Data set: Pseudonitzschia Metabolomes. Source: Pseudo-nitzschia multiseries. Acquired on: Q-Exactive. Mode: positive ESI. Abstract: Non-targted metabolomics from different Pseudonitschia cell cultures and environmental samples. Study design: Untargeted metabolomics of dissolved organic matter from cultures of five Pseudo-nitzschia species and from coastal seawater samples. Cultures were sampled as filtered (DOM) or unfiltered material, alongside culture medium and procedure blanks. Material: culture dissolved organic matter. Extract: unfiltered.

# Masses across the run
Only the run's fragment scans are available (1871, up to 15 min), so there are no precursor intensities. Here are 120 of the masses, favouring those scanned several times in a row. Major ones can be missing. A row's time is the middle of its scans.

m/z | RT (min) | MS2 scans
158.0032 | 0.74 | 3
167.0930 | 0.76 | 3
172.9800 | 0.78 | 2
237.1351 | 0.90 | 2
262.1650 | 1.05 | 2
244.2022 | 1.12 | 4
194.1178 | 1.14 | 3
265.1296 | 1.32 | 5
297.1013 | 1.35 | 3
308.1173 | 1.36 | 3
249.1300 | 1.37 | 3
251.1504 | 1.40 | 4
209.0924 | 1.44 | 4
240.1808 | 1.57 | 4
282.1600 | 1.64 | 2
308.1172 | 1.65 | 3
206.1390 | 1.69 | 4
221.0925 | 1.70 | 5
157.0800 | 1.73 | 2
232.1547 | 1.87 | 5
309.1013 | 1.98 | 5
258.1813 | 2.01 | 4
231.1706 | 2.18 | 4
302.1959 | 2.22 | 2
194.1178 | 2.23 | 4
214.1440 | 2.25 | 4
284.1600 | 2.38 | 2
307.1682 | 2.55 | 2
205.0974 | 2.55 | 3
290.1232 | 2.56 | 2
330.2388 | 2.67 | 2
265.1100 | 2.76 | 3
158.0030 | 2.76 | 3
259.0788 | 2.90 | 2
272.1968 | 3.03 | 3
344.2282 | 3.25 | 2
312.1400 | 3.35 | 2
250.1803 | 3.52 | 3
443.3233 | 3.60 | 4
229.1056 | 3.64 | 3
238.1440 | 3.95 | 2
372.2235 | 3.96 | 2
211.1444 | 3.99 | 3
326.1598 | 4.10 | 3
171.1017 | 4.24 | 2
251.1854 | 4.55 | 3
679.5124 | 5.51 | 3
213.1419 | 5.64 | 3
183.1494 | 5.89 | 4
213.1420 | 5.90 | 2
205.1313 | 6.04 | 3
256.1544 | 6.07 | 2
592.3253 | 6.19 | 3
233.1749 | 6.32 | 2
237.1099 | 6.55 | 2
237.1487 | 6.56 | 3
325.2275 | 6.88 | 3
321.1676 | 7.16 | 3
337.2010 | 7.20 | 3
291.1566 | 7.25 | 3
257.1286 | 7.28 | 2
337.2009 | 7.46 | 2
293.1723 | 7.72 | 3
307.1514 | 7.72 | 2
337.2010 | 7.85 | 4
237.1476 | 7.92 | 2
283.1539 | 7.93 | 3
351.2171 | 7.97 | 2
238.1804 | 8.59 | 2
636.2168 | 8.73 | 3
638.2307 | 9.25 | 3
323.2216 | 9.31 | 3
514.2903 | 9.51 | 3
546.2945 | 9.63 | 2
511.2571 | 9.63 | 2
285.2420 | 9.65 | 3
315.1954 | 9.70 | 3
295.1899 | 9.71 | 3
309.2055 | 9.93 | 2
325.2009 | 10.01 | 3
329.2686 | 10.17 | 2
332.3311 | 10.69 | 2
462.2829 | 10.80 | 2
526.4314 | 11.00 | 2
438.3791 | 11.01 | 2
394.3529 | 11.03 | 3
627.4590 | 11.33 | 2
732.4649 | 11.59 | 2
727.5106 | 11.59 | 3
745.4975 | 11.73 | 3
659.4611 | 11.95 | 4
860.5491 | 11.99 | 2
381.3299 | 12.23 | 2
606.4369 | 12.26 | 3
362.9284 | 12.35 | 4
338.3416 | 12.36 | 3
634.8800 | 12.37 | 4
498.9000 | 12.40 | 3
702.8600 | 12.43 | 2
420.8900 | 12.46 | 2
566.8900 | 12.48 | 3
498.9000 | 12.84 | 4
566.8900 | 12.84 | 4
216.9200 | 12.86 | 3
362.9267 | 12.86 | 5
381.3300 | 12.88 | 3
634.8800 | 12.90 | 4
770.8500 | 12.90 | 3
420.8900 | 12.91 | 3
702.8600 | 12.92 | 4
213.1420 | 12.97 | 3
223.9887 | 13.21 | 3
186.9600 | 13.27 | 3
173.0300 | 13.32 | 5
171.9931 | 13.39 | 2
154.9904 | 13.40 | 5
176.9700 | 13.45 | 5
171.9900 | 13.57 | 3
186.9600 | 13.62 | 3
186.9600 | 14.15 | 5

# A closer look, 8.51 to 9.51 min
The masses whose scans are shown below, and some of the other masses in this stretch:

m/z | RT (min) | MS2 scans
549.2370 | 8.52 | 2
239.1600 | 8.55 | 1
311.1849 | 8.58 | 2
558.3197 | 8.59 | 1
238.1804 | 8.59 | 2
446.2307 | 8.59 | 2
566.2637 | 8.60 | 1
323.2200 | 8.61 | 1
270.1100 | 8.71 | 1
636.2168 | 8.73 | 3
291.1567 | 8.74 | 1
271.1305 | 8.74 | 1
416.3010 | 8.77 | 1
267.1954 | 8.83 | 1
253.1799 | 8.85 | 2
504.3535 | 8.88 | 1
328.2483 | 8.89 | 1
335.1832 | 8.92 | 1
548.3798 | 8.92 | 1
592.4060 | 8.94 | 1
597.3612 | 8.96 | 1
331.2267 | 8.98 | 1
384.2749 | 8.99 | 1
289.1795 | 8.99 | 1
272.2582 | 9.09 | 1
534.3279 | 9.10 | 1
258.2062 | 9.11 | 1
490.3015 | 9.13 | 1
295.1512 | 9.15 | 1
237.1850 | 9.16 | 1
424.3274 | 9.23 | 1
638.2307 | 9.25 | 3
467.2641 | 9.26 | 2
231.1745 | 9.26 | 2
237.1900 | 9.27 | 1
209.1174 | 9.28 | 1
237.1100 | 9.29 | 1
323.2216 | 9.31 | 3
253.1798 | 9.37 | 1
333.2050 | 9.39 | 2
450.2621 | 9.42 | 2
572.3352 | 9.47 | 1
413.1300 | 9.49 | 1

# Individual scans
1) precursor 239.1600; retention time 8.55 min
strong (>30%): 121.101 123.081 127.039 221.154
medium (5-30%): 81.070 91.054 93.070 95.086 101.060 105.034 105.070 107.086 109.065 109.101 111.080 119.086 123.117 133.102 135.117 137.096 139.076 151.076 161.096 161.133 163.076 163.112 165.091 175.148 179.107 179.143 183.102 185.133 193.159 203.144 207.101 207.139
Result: Small ions: 133.102 C10H13+, 123.117 C9H15+, 119.086 C9H11+. No confident formula. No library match.

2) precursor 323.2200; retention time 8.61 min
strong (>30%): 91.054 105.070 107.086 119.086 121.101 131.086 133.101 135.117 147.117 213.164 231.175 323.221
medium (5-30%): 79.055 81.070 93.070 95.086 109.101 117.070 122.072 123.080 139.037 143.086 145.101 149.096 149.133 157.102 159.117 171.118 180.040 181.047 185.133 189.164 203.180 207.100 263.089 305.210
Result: Neutral losses: H2O to 305.210. Small ions: 133.101 C10H13+, 121.101 C9H13+, 119.086 C9H11+, 105.070 C8H9+, 91.054 C7H7+. Candidate ion formulas, none certain: C17H32NaO4+, score 0.11. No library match.

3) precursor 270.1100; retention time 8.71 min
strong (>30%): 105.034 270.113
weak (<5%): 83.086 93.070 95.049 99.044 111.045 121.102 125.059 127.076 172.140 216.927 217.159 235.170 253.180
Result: Tentative composition C16H16NO3+. Confidence 0.76.

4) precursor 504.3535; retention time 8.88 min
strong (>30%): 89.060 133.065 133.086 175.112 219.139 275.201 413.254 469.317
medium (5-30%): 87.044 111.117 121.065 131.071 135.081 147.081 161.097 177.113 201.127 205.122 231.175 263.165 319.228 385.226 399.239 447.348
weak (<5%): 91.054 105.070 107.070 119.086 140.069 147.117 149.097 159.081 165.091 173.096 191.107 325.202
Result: Peaks explained: 175.112 C12H15O+, 133.086 C6H13O3+, 89.060 C4H9O2+. Likely formula C26H46O8 ([M+NH4]+, ion C26H50NO8+). Confidence 0.98.

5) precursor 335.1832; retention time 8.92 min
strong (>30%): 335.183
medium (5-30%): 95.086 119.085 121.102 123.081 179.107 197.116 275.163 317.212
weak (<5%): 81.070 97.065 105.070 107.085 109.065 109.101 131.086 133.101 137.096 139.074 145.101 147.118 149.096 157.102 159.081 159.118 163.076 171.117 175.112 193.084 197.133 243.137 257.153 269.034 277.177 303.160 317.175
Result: Peaks explained: 275.163 C15H24NaO3+, 179.107 C11H15O2+, 123.081 C8H11O+. Likely formula C17H28O5 ([M+Na]+, ion C17H28NaO5+). Confidence 1.00.
Structure candidates for C17H28O5 [M+Na]+, most likely first: Arteether, CCOC1OC2OC3(C)CCC4C(C)CCC(C1C)C24OO3 0.17; other 0.83

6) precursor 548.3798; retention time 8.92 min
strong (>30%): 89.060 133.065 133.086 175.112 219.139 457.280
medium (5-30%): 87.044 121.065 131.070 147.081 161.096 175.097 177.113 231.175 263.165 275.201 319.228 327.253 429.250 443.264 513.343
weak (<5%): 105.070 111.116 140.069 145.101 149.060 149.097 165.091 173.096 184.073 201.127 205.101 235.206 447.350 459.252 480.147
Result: Assigned ions: 175.112 C12H15O+, 133.086 C6H13O3+, 133.065 C9H9O+, 89.060 C4H9O2+. Likely formula C28H50O9 ([M+NH4]+, ion C28H54NO9+). Confidence 0.99.

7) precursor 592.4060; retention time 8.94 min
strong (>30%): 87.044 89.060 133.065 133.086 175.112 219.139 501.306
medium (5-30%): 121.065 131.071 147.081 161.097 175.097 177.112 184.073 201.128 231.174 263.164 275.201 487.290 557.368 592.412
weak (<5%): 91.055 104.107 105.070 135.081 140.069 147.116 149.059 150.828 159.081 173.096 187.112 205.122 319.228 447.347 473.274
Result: Likely formula C30H54O10 ([M+NH4]+, ion C30H58NO10+). Confidence 0.97.

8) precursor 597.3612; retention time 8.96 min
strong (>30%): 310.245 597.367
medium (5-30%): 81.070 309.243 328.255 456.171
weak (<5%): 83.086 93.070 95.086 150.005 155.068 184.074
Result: Elutes with scan 7, and together they fit one molecule, C30H54O10, as [M+NH4]+ there and [M+Na]+ here. From this scan alone: Small ions: 95.086 C7H11+, 93.070 C7H9+, 83.086 C6H11+, 81.070 C6H9+. No confident formula. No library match.

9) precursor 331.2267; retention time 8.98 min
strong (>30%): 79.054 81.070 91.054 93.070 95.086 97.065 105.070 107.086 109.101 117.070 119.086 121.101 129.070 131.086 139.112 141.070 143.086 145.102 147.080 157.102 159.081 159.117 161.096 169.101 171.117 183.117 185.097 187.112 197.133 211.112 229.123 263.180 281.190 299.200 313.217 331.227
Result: Neutral losses: H2O to 313.217, CH4O to 299.200. Peaks explained: 169.101 C13H13+, 131.086 C10H11+. Ion formula C21H31O3+; adduct and structure open. Confidence 1.00.

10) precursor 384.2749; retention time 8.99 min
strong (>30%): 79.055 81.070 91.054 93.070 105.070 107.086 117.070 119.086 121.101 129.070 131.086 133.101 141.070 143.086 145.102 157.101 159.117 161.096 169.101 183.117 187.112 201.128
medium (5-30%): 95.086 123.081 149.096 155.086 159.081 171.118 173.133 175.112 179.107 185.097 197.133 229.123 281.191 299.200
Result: Fragments: 161.096 C11H13O+, 133.101 C10H13+, 117.070 C9H9+, 91.054 C7H7+. Ion formula C21H38NO5+; adduct and structure open. Confidence 0.99.

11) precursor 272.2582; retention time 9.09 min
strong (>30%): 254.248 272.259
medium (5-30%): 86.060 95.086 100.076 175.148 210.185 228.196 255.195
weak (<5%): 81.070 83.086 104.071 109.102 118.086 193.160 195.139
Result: Likely formula C16H33NO2 ([M+H]+, ion C16H34NO2+). Confidence 0.87.

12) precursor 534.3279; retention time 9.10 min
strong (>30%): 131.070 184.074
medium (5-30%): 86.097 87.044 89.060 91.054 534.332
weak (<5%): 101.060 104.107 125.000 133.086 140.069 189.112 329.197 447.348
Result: Small ions: 131.070 C6H11O3+, 91.054 C7H7+, 89.060 C4H9O2+, 87.044 C4H7O2+, 86.097 C5H12N+. No confident formula. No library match.

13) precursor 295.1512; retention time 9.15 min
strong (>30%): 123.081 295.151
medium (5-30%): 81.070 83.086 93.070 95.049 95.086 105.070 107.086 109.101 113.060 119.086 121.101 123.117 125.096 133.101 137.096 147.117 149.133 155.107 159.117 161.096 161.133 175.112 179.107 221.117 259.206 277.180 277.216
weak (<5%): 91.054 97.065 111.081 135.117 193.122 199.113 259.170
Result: Small ions: 149.133 C11H17+, 137.096 C9H13O+, 123.081 C8H11O+, 121.101 C9H13+, 109.101 C8H13+. Candidate ion formulas, none certain: C12H27N2O2S2+, score 0.12. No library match.

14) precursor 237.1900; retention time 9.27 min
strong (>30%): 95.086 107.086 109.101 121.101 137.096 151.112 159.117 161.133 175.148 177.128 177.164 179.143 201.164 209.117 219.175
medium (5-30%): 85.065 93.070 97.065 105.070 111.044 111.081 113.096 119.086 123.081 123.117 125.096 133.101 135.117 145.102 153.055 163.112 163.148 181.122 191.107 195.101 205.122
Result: No confident formula. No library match.

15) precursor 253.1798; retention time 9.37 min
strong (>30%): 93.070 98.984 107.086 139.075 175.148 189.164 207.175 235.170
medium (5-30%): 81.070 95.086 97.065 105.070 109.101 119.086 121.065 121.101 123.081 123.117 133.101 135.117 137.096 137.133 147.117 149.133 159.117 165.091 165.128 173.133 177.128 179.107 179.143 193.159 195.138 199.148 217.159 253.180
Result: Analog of parthenolide (C=C1C(=O)OC2C1CCC(C)=CCCC1(C)OC21); mass difference +4.0313, +H4. Formula C15H24O3, [M+H]+. The scaffold is a hypothesis.

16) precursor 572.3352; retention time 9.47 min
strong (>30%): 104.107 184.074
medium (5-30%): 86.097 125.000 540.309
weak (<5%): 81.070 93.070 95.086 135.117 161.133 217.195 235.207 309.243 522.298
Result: Neutral losses: CH4O to 540.309. Fragment formulas: 540.309 C28H47NO7P+, 184.074 C5H15NO4P+, 104.107 C5H14NO+, 86.097 C5H12N+. Tentative composition C29H51NO8P+.

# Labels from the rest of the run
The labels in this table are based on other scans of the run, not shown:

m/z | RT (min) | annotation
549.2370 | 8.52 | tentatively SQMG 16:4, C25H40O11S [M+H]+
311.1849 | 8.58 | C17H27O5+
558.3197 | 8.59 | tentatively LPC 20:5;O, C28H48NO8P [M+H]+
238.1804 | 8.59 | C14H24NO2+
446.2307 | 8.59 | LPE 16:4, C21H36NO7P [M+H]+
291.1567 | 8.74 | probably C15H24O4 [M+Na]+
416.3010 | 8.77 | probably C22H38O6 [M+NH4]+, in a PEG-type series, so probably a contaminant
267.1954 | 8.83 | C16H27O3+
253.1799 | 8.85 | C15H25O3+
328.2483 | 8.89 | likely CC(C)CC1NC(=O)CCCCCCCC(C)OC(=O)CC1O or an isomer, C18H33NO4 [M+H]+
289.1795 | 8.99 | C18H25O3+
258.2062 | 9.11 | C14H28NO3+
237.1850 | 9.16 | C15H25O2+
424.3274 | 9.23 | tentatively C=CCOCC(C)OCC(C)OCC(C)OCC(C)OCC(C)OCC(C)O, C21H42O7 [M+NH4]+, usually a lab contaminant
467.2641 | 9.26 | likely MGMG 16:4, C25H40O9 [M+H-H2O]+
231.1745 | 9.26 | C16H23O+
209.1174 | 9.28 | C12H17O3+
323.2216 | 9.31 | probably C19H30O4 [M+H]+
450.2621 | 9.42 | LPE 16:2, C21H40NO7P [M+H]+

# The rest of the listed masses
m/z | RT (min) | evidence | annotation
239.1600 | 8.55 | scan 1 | unknown
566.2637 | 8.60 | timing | probably [M+NH4]+ of the molecule that gives 549.2370 (tentatively SQMG 16:4)
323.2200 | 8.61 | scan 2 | unknown
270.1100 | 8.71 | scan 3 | tentatively C16H16NO3+
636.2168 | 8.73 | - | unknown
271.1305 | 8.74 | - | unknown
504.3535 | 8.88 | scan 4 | probably C26H46O8 [M+NH4]+, in a PEG-type series, so probably a contaminant
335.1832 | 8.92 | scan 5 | probably C17H28O5 [M+Na]+
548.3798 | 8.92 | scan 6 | probably C28H50O9 [M+NH4]+, in a PEG-type series, so probably a contaminant
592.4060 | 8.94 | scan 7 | probably C30H54O10 [M+NH4]+, in a PEG-type series, so probably a contaminant
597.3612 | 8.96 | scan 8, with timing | probably [M+Na]+ of the molecule that gives 592.4060 (C30H54O10), in a PEG-type series, so probably a contaminant
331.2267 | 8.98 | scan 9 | C21H31O3+
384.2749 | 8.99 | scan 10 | C21H38NO5+
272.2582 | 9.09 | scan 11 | probably C16H33NO2 [M+H]+
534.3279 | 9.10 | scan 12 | unknown
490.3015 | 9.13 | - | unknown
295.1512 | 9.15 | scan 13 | unknown
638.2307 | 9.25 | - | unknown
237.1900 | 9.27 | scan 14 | unknown
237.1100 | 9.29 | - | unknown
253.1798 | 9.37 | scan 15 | probably C15H24O3 [M+H]+
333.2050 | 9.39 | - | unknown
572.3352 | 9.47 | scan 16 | tentatively C29H51NO8P+
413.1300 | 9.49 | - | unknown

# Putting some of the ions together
- At 8.52 min, 2 masses probably come from one molecule, tentatively SQMG 16:4 (C25H40O11S): 549.2370 [M+H]+ and 566.2637 [M+NH4]+.
- At 8.94 min, 2 masses probably come from one molecule, C30H54O10, in a PEG-type series, so probably a contaminant: 592.4060 [M+NH4]+ and 597.3612 [M+Na]+.